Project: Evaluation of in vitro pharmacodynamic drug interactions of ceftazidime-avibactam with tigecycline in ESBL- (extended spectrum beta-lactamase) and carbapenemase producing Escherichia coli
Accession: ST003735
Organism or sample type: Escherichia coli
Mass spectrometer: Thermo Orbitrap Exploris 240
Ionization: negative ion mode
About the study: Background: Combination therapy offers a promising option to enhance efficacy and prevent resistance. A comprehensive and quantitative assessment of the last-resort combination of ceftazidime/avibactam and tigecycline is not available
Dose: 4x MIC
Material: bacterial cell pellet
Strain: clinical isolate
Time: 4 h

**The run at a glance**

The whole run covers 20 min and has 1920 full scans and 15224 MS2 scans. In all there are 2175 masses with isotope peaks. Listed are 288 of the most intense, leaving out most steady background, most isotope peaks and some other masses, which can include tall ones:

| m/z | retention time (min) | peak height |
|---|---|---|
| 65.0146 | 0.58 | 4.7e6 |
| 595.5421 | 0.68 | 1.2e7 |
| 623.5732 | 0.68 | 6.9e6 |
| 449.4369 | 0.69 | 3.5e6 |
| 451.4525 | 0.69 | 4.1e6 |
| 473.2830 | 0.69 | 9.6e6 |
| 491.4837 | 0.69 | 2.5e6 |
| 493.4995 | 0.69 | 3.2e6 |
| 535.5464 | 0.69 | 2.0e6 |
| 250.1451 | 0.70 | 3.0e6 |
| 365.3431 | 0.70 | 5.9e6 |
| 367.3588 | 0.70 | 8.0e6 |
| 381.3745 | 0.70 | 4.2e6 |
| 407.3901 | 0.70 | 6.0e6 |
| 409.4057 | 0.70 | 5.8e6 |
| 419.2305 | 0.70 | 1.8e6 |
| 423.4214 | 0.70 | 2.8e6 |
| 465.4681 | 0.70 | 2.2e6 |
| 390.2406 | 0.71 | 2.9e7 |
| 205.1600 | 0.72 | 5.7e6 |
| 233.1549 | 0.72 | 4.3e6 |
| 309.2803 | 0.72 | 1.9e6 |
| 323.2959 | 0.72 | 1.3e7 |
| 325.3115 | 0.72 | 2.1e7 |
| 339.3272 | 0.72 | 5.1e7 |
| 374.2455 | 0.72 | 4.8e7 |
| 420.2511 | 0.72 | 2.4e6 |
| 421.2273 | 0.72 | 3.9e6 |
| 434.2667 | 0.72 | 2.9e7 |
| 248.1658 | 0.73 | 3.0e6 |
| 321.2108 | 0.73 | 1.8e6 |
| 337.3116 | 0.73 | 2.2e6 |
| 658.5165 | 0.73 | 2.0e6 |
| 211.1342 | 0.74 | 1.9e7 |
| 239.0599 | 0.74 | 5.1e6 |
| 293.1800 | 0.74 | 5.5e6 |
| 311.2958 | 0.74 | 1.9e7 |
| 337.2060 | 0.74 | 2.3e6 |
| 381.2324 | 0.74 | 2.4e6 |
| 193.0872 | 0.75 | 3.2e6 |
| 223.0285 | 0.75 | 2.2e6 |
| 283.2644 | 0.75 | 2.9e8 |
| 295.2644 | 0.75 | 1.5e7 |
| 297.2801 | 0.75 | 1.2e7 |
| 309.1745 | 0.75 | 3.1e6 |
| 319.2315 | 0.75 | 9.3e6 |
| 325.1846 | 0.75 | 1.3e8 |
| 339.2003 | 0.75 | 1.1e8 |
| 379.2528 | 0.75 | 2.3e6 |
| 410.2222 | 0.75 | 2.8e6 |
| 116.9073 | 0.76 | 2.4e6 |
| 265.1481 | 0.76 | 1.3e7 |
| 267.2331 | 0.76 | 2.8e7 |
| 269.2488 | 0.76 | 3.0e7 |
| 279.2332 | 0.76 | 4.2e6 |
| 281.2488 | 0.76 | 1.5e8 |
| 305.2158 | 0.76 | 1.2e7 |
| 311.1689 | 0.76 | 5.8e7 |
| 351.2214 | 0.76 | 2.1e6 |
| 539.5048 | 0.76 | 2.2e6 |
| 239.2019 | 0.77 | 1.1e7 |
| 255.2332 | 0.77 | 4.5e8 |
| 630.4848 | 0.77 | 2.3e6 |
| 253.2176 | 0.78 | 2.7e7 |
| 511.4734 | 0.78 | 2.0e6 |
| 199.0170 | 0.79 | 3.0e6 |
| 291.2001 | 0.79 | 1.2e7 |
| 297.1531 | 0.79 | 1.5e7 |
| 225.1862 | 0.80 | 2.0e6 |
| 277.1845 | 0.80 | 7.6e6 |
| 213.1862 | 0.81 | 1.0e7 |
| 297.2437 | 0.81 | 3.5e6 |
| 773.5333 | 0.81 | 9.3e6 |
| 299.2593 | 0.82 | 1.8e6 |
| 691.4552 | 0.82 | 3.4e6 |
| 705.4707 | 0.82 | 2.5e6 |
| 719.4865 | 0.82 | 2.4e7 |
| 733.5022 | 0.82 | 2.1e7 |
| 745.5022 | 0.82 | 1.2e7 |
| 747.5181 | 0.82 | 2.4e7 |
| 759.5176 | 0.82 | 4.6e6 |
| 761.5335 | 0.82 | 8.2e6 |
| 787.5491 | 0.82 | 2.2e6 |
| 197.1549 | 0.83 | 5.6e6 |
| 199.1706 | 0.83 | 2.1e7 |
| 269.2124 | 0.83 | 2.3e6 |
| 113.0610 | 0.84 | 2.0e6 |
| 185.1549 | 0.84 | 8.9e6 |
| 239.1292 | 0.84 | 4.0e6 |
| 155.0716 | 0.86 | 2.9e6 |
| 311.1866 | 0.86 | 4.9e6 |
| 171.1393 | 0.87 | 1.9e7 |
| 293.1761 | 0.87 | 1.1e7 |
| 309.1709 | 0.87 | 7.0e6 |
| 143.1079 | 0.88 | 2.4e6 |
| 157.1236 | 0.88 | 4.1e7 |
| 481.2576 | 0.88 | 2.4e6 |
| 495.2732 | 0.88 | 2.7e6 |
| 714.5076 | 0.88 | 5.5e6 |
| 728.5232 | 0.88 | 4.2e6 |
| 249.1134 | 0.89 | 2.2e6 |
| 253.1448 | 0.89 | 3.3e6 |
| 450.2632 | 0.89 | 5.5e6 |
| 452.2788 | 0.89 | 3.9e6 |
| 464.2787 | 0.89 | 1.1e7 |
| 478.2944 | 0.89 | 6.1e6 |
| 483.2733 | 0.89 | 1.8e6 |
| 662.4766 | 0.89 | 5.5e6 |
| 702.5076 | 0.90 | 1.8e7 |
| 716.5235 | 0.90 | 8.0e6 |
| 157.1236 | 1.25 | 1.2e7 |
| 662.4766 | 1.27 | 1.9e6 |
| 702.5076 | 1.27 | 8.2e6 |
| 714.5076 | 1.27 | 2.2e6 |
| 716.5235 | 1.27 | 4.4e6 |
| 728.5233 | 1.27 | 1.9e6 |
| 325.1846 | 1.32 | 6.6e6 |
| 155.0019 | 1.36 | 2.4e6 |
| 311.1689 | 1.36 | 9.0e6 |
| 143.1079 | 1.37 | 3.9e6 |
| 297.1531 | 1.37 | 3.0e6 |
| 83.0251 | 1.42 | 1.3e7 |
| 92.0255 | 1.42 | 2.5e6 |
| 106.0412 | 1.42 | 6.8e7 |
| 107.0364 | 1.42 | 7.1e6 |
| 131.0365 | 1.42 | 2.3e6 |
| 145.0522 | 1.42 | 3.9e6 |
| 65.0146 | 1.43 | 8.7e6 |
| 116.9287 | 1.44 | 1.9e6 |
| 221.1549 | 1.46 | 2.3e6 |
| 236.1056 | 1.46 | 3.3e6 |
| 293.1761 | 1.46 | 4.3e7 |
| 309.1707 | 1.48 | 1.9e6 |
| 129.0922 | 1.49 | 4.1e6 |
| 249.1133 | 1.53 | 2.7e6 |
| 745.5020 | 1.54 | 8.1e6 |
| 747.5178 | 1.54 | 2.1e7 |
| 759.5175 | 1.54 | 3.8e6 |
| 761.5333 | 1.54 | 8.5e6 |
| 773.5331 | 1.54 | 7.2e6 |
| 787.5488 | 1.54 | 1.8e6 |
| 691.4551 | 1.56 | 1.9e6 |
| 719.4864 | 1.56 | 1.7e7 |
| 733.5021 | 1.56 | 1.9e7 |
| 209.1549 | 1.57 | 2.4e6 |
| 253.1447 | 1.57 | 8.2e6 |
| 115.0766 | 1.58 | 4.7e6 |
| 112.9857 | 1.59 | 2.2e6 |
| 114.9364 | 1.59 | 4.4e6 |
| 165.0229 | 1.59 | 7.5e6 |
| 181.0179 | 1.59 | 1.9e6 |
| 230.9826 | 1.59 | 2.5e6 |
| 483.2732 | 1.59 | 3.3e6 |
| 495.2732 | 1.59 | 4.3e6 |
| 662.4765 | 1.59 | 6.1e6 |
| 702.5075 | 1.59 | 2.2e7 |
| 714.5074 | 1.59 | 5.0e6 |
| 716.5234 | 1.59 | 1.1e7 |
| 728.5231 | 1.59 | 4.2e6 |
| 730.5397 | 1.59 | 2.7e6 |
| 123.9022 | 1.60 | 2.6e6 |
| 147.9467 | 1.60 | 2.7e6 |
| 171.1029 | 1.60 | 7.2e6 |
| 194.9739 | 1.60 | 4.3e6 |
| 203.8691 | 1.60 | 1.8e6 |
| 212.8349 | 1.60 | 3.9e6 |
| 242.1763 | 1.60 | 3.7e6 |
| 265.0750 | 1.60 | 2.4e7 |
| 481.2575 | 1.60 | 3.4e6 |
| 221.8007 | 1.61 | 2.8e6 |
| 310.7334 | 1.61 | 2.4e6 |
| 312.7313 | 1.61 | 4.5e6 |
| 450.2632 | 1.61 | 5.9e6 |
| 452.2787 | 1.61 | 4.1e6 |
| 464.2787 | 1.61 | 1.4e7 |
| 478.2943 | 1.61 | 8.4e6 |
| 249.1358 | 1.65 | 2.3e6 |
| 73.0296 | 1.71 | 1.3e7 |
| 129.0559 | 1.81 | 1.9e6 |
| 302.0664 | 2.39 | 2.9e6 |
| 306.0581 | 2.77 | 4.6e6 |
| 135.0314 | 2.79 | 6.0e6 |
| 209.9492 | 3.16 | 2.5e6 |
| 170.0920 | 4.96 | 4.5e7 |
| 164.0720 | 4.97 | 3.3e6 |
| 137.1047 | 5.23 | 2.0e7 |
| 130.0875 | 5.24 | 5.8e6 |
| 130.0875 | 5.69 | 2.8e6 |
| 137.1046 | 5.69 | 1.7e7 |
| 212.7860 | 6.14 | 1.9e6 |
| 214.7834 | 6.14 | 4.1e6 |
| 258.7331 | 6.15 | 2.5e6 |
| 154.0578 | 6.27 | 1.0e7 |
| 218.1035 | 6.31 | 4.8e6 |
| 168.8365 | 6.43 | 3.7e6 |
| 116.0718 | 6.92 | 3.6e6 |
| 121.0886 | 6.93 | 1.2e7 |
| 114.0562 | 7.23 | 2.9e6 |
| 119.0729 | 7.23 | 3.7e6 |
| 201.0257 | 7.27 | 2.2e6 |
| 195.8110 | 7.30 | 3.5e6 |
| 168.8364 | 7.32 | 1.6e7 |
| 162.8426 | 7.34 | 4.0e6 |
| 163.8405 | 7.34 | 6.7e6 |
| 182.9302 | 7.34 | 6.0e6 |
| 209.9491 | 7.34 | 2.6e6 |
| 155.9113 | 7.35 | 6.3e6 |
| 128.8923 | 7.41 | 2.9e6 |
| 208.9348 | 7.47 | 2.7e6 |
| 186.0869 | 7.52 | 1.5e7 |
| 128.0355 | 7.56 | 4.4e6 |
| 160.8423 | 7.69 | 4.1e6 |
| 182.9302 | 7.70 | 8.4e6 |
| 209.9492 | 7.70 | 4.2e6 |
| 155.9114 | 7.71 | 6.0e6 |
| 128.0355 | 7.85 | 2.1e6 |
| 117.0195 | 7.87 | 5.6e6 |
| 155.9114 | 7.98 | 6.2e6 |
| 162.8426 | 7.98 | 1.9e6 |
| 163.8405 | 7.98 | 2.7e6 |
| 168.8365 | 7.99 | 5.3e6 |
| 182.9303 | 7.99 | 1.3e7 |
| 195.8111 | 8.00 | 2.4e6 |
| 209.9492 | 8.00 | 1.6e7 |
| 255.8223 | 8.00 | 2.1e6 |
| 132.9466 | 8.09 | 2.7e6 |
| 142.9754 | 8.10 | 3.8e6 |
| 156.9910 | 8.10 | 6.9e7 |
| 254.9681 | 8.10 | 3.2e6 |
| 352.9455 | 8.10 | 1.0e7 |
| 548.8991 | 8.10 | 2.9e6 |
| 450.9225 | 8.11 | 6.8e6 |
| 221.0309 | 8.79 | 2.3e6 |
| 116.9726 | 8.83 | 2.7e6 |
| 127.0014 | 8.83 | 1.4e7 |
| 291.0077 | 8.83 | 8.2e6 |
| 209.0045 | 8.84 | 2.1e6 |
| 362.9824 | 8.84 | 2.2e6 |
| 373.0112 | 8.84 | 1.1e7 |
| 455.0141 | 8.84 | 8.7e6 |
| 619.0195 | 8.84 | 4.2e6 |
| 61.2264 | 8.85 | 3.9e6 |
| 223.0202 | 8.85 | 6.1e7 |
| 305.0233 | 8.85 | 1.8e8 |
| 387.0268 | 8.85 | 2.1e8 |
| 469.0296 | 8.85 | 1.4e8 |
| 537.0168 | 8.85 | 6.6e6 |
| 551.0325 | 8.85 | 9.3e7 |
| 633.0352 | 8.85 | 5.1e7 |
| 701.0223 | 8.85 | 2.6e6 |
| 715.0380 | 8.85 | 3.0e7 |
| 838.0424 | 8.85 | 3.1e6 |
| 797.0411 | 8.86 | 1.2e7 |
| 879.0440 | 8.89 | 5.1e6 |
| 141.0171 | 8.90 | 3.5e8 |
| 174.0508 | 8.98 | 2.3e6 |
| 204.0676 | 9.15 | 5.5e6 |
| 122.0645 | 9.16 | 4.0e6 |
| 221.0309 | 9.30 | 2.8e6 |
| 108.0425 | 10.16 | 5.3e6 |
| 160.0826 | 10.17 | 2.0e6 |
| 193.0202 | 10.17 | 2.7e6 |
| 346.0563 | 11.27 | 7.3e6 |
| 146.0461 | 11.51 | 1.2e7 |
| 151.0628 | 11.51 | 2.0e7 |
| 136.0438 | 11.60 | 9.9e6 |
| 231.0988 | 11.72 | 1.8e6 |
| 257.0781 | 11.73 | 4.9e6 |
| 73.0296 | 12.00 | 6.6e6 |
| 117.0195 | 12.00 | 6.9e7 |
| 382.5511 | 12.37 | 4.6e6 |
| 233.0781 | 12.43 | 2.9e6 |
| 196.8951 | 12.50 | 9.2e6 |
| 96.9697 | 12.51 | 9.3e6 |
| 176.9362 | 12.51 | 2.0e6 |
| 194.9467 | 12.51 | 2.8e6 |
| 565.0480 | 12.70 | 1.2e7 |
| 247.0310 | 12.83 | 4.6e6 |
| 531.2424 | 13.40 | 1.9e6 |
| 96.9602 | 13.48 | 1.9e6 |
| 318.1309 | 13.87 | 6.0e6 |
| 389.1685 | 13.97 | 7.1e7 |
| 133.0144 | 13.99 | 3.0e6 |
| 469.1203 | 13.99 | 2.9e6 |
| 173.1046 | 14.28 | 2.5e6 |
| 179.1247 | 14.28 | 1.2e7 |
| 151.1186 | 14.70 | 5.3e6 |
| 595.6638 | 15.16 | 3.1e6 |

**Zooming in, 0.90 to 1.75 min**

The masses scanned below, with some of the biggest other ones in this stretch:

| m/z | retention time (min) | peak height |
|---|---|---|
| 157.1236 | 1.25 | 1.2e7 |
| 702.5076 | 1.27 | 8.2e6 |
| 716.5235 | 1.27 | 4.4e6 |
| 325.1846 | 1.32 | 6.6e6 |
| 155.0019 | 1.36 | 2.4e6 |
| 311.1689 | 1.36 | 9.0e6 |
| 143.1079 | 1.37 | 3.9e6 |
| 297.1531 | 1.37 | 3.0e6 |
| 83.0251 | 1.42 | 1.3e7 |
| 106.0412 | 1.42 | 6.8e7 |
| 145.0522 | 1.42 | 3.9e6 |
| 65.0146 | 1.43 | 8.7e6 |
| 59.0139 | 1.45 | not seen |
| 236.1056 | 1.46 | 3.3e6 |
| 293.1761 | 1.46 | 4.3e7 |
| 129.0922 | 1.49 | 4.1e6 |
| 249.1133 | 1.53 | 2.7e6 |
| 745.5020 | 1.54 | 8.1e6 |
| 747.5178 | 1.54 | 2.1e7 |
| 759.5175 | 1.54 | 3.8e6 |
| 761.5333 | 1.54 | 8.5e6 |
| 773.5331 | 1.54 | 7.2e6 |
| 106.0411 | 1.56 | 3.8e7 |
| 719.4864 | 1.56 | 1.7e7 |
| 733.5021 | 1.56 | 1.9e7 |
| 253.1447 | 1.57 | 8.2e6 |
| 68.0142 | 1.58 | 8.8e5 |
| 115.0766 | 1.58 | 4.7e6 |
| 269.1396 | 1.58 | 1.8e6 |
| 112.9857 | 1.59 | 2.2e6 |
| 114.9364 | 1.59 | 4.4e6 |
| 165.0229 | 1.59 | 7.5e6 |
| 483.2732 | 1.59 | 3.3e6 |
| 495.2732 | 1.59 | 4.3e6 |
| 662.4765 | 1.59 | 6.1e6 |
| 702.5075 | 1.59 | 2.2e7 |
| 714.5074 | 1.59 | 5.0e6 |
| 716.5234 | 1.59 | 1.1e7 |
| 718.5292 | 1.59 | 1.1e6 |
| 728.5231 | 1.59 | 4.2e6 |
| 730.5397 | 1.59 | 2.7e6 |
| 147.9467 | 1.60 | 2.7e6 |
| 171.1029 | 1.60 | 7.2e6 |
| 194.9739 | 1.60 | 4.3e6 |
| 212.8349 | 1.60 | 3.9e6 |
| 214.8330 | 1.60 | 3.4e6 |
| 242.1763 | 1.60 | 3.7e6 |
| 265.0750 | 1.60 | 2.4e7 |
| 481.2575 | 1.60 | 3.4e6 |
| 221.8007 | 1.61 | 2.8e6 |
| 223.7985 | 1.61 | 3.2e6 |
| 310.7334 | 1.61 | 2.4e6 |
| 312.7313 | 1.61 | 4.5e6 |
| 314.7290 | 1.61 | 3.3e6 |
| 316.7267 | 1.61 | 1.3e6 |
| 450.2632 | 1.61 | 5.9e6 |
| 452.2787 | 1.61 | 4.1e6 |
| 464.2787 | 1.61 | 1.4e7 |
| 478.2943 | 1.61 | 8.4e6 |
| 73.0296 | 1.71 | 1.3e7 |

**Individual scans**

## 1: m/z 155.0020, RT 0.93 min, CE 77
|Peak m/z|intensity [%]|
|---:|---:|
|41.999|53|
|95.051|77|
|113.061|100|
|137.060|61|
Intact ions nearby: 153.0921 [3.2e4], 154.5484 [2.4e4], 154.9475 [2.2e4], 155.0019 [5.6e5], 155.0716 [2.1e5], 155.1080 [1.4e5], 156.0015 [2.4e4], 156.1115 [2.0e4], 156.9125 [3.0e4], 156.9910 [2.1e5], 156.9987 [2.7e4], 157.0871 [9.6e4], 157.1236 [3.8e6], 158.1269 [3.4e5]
Best ion formula, uncertain: C3H7O5S-. This scan alone may not settle the call. Some main peaks are unassigned, so the spectrum may be mixed.

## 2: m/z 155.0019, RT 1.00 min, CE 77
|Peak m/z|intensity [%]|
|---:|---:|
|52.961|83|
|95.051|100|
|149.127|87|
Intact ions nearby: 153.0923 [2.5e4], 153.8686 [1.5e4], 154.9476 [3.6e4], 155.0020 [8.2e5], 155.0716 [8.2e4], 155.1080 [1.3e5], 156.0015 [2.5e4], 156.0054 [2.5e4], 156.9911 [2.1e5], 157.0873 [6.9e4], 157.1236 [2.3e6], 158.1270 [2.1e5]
Best ion formula, uncertain: C3H7O5S-. This scan alone may not settle the call.

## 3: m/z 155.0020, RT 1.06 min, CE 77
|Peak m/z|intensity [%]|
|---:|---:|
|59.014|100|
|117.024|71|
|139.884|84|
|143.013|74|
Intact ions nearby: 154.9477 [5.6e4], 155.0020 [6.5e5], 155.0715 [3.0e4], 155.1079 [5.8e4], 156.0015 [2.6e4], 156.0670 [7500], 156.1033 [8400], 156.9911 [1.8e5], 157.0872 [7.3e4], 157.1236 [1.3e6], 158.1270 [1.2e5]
Best ion formula, uncertain: C3H7O5S-.

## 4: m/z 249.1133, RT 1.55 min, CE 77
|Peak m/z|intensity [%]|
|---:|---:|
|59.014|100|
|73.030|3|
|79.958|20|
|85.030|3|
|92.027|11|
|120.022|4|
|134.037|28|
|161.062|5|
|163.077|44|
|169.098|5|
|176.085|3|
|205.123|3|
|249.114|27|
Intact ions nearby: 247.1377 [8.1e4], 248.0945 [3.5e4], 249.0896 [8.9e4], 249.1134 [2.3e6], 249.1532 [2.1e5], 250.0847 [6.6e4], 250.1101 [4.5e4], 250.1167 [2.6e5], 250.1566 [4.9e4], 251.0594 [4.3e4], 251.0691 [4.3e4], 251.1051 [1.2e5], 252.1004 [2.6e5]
Ion C14H17O4-, likely [M-H]- of C14H18O4; structure open.
Peak assignments:
  m/z 249.114 C14H17O4- (precursor)
  m/z 163.077 C10H11O2- (C4H6O2 lost)
  m/z 161.062 C10H9O2- (C4H8O2 lost)
  m/z 134.037 C8H6O2-•
  m/z 92.027 C6H4O-•
  m/z 59.014 C2H3O2-

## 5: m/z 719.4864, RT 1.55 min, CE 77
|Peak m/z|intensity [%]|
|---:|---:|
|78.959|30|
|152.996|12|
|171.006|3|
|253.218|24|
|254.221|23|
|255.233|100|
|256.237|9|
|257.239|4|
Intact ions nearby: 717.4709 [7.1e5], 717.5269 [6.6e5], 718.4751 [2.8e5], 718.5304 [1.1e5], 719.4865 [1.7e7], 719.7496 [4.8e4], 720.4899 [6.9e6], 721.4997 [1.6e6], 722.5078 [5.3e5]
Fragments are those of a phosphatidylglycerol (or its isomer BMP). Mass fits PG 16:0_16:1, C38H73O10P, as [M-H]-. Chain lengths come from the fragments; sn-positions and double-bond positions are open.
Peak assignments:
  m/z 255.233 C16H31O2-
  m/z 253.218 C16H29O2-
  m/z 152.996 C3H6O5P-
  m/z 78.959 O3P-

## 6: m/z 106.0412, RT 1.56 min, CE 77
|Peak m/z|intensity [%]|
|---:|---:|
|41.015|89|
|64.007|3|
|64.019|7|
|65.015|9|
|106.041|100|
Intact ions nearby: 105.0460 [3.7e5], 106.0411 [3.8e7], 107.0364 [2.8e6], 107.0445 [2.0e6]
Ion C5H4N3-, likely [M-H]- of C5H5N3; structure open.
Ranked candidates for C5H5N3 [M-H]-:
  5-ethynyl-1H-imidazol-2-amine, C#Cc1cnc(N)[nH]1: 11%
  CC(CC#N)=NC#N (in silico): 4%
  not listed: 85%
Peak assignments:
  m/z 106.041 C5H4N3- (precursor)
  m/z 65.015 C3HN2- (C2H3N lost)
  m/z 64.019 C4H2N- (CH2N2 lost)

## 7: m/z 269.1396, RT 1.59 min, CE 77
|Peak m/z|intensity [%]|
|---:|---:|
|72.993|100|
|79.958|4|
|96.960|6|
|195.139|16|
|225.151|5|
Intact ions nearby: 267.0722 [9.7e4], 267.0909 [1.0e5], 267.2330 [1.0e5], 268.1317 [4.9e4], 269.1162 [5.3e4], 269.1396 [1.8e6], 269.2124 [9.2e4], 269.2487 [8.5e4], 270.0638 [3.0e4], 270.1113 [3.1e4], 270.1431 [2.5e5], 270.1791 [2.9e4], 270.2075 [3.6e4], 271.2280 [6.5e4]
[M-H]- of C14H22O5; best candidate, uncertain: O=C(O)C(O)C(C(=O)O)C12CCCCC1CCCC2.
Ranked candidates for C14H22O5 [M-H]-:
  O=C(O)C(O)C(C(=O)O)C12CCCCC1CCCC2: 51%
  O=C(O)C(O)C(C(=O)O)C1CCCC2CCCCC21: 5%
  not listed: 44%
Peak assignments:
  m/z 225.151 C13H21O3- (CO2 lost)
  m/z 195.139 C12H19O2- (C2H2O3 lost)
  m/z 72.993 C2HO3-

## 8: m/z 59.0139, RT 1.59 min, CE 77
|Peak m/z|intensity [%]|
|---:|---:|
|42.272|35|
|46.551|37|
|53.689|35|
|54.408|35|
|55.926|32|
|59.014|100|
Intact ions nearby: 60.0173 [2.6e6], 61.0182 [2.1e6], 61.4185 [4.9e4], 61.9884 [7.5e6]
Composition C2H3O2-; not identified further. This scan alone may not settle the call. Some main peaks are unassigned, so the spectrum may be mixed.

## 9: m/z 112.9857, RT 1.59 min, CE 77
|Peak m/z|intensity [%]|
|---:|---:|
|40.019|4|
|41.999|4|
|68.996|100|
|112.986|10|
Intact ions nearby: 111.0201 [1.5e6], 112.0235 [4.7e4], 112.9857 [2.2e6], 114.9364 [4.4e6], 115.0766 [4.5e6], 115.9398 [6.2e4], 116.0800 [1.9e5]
[M-H]- of C2HF3O2; a weak lead is Trifluoroacetic acid, O=C(O)C(F)(F)F or something close to it. Class: Carboxylic acids and derivatives.
Ranked candidates for C2HF3O2 [M-H]-:
  Trifluoroacetic acid, O=C(O)C(F)(F)F: 49%
  not listed: 51%
Peak assignments:
  m/z 112.986 C2F3O2- (precursor)
  m/z 68.996 CF3- (CO2 lost)

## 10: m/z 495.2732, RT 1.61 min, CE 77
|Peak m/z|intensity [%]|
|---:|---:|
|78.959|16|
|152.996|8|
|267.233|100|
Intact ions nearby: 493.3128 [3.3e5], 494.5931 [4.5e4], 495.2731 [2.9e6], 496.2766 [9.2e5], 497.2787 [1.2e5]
Likely the lipid LPG 17:1 (C23H45O9P, [M-H]-).
Peak assignments:
  m/z 267.233 C17H31O2-
  m/z 152.996 C3H6O5P-
  m/z 78.959 O3P-

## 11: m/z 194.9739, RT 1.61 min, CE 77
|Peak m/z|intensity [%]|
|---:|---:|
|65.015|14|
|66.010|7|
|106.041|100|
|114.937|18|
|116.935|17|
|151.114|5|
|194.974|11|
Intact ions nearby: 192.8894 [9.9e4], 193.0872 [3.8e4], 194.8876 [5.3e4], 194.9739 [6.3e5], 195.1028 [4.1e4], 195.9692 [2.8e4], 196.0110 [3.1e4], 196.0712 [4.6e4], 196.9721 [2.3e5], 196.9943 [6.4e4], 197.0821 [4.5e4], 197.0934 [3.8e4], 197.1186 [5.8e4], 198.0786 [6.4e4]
Reads as inorganic or metal-containing ion. This scan alone may not settle the call.

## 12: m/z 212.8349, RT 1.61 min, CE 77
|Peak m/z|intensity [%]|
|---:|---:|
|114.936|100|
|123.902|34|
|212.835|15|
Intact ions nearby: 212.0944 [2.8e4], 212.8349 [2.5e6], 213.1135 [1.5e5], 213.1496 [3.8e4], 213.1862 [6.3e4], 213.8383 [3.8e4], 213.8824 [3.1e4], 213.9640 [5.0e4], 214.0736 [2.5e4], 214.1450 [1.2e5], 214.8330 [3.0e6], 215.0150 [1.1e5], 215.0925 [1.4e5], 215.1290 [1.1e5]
Reads as inorganic or metal-containing ion.

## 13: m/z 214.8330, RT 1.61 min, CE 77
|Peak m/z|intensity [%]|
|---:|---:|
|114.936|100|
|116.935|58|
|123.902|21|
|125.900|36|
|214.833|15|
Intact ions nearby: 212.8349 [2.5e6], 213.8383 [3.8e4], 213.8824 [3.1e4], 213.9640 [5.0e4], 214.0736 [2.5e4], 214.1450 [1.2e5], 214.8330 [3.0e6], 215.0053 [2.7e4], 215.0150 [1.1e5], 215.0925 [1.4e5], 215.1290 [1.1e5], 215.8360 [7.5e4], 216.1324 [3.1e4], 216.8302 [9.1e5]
Reads as inorganic or metal-containing ion.

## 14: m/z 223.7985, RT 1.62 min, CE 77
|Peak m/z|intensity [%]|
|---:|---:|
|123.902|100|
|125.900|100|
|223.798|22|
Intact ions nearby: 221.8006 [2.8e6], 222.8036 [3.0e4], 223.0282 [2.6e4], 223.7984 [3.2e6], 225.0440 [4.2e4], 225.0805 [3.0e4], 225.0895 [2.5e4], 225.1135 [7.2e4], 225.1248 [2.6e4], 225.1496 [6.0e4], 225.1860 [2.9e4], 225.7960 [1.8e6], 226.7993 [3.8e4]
Reads as inorganic or metal-containing ion. This scan alone may not settle the call.

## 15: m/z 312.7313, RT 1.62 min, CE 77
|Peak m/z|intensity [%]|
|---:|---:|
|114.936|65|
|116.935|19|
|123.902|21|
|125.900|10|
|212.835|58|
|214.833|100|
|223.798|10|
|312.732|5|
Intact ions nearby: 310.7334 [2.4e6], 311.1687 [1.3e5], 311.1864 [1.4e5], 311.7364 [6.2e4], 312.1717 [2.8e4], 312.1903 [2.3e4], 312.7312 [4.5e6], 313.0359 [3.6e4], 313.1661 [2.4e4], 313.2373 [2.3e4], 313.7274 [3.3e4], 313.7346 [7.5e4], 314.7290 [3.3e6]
Reads as inorganic or metal-containing ion.

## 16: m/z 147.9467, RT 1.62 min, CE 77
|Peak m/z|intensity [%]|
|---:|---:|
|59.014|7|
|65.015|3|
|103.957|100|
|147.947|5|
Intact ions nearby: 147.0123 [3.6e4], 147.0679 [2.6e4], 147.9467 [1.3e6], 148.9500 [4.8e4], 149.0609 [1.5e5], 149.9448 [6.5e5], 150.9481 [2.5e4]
Reads as inorganic or metal-containing ion.

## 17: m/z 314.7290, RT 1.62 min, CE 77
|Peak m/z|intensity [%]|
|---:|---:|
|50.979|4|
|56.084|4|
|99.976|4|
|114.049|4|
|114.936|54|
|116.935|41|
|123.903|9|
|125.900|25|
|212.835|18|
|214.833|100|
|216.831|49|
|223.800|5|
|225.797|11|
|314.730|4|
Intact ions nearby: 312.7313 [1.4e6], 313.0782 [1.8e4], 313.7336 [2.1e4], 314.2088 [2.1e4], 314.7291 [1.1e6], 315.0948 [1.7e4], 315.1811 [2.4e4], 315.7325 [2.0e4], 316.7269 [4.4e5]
Reads as inorganic or metal-containing ion.

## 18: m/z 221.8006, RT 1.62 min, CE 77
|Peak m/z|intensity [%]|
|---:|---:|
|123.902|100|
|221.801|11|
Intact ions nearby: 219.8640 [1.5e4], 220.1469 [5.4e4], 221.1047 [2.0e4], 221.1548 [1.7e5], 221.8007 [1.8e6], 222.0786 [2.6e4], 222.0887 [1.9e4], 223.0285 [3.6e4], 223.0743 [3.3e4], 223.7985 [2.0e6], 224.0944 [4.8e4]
Reads as inorganic or metal-containing ion.

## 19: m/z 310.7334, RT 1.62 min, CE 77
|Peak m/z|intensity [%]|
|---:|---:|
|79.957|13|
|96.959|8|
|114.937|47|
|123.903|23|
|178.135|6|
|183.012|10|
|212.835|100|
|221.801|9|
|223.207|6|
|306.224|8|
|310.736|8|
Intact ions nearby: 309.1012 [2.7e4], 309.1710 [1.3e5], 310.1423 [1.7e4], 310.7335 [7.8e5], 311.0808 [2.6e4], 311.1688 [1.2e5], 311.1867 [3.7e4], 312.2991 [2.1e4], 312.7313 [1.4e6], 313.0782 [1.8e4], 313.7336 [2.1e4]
Reads as inorganic or metal-containing ion.

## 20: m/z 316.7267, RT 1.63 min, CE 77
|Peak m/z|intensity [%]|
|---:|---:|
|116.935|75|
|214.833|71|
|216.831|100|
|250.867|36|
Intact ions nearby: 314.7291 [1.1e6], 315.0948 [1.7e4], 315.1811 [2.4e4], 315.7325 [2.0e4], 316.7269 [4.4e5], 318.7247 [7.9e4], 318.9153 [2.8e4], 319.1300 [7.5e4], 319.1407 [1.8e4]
Reads as inorganic or metal-containing ion.

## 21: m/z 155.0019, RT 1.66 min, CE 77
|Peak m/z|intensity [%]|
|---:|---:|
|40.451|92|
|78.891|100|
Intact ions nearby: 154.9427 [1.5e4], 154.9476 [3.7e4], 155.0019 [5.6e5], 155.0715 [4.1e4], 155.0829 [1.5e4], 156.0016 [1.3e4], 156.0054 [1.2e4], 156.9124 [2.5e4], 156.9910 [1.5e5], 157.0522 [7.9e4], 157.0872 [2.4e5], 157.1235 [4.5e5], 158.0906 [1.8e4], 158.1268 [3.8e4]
Best ion formula, uncertain: C3H7O5S-. This scan alone may not settle the call. Some main peaks are unassigned, so the spectrum may be mixed.

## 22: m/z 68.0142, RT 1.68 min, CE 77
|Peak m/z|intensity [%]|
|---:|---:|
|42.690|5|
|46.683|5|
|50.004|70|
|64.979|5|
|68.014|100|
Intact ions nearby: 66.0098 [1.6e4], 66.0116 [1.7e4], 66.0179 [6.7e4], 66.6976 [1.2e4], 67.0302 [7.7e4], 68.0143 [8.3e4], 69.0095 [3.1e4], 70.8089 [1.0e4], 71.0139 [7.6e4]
Ion C3H2NO-, likely [M-H]- of C3H3NO; structure open.
Peak assignments:
  m/z 68.014 C3H2NO- (precursor)
  m/z 50.004 C3N- (H2O lost)

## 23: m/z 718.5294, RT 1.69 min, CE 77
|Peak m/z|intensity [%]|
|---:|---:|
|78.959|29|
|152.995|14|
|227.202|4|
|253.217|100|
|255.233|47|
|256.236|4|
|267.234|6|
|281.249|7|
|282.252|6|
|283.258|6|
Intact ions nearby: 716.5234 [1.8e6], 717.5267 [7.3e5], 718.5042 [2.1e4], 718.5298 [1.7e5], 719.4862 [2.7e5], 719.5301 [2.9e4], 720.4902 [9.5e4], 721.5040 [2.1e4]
A weak lead: PE 34:1, C39H76NO8P, [M-H]-. The selected precursor is its M+2 isotope peak.

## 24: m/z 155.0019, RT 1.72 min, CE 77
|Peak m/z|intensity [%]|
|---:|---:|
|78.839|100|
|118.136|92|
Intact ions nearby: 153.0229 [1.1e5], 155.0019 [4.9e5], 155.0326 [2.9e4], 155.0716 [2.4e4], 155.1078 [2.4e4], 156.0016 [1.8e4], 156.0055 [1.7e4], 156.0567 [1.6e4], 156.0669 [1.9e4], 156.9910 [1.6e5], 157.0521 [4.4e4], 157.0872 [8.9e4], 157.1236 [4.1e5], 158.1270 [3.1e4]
Best ion formula, uncertain: C3H7O5S-. This scan alone may not settle the call.

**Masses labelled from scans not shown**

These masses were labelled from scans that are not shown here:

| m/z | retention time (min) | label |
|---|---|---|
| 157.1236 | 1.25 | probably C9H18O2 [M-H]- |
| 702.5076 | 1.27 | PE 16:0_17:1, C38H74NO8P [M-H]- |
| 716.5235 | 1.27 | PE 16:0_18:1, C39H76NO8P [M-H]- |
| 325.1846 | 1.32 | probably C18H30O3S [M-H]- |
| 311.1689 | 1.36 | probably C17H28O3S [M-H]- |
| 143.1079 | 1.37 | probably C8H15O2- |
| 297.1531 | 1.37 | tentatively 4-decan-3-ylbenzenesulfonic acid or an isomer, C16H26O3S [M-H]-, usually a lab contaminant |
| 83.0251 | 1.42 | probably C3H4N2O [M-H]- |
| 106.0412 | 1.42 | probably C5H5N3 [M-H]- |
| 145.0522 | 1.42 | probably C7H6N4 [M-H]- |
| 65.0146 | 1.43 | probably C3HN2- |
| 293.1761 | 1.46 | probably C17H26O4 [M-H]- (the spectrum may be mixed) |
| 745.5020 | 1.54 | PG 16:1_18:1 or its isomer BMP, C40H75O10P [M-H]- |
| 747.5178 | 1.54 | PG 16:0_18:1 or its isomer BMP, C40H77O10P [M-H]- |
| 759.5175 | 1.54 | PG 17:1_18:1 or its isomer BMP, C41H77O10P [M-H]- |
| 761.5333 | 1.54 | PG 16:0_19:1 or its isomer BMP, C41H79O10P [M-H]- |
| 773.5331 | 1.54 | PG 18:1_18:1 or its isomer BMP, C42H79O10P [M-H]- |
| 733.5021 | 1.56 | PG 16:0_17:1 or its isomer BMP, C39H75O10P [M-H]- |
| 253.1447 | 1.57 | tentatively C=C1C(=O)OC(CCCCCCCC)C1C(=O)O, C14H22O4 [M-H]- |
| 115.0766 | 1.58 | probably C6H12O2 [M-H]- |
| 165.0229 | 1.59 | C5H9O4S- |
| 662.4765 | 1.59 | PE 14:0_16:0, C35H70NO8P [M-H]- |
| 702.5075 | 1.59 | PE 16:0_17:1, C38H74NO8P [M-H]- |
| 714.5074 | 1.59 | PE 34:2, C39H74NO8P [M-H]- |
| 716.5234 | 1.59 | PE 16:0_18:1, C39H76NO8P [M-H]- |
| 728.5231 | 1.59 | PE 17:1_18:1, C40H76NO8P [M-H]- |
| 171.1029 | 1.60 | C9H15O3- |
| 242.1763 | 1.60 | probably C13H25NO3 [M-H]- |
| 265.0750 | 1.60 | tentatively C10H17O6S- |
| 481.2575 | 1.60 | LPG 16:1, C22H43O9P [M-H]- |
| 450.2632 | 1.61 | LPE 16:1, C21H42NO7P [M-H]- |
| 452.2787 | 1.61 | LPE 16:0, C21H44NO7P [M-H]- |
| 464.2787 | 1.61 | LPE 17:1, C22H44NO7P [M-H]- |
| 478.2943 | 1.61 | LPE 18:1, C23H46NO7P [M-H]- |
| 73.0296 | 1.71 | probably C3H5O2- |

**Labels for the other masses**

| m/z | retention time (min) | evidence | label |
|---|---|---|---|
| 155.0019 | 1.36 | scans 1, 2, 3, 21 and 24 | tentatively C3H7O5S- (the spectrum may be mixed) |
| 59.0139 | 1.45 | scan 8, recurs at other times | probably C2H3O2- (the spectrum may be mixed) (not in the survey scan, so doubtful) (perhaps background, or a peak's tail) |
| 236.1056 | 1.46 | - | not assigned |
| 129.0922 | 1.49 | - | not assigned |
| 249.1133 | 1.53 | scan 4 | probably C14H18O4 [M-H]- |
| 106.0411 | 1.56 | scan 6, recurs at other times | probably C5H5N3 [M-H]- (perhaps background, or a peak's tail) |
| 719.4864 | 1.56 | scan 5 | PG 16:0_16:1 or its isomer BMP, C38H73O10P [M-H]- |
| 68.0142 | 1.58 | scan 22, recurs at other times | probably C3H3NO [M-H]- (perhaps background, or a peak's tail) |
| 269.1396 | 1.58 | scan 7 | tentatively O=C(O)C(O)C(C(=O)O)C12CCCCC1CCCC2, C14H22O5 [M-H]- |
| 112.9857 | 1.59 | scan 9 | tentatively Trifluoroacetic acid or an isomer, C2HF3O2 [M-H]-, usually a lab contaminant |
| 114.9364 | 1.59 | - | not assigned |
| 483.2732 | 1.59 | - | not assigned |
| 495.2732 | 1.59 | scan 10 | likely LPG 17:1, C23H45O9P [M-H]- |
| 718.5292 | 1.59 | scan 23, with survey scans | probably an isotope peak of 716.5234 |
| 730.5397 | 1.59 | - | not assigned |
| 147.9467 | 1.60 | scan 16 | probably an inorganic or metal-containing ion |
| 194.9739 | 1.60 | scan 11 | probably an inorganic or metal-containing ion |
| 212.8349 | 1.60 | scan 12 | probably an inorganic or metal-containing ion |
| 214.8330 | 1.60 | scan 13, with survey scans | probably an isotope peak of 212.8349 |
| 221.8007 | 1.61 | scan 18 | probably an inorganic or metal-containing ion |
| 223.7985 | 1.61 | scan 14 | probably an inorganic or metal-containing ion |
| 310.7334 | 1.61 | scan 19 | probably an inorganic or metal-containing ion |
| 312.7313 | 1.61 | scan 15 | probably an inorganic or metal-containing ion |
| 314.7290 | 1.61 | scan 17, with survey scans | probably an isotope peak of 312.7313 |
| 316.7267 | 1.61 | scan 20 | probably an inorganic or metal-containing ion |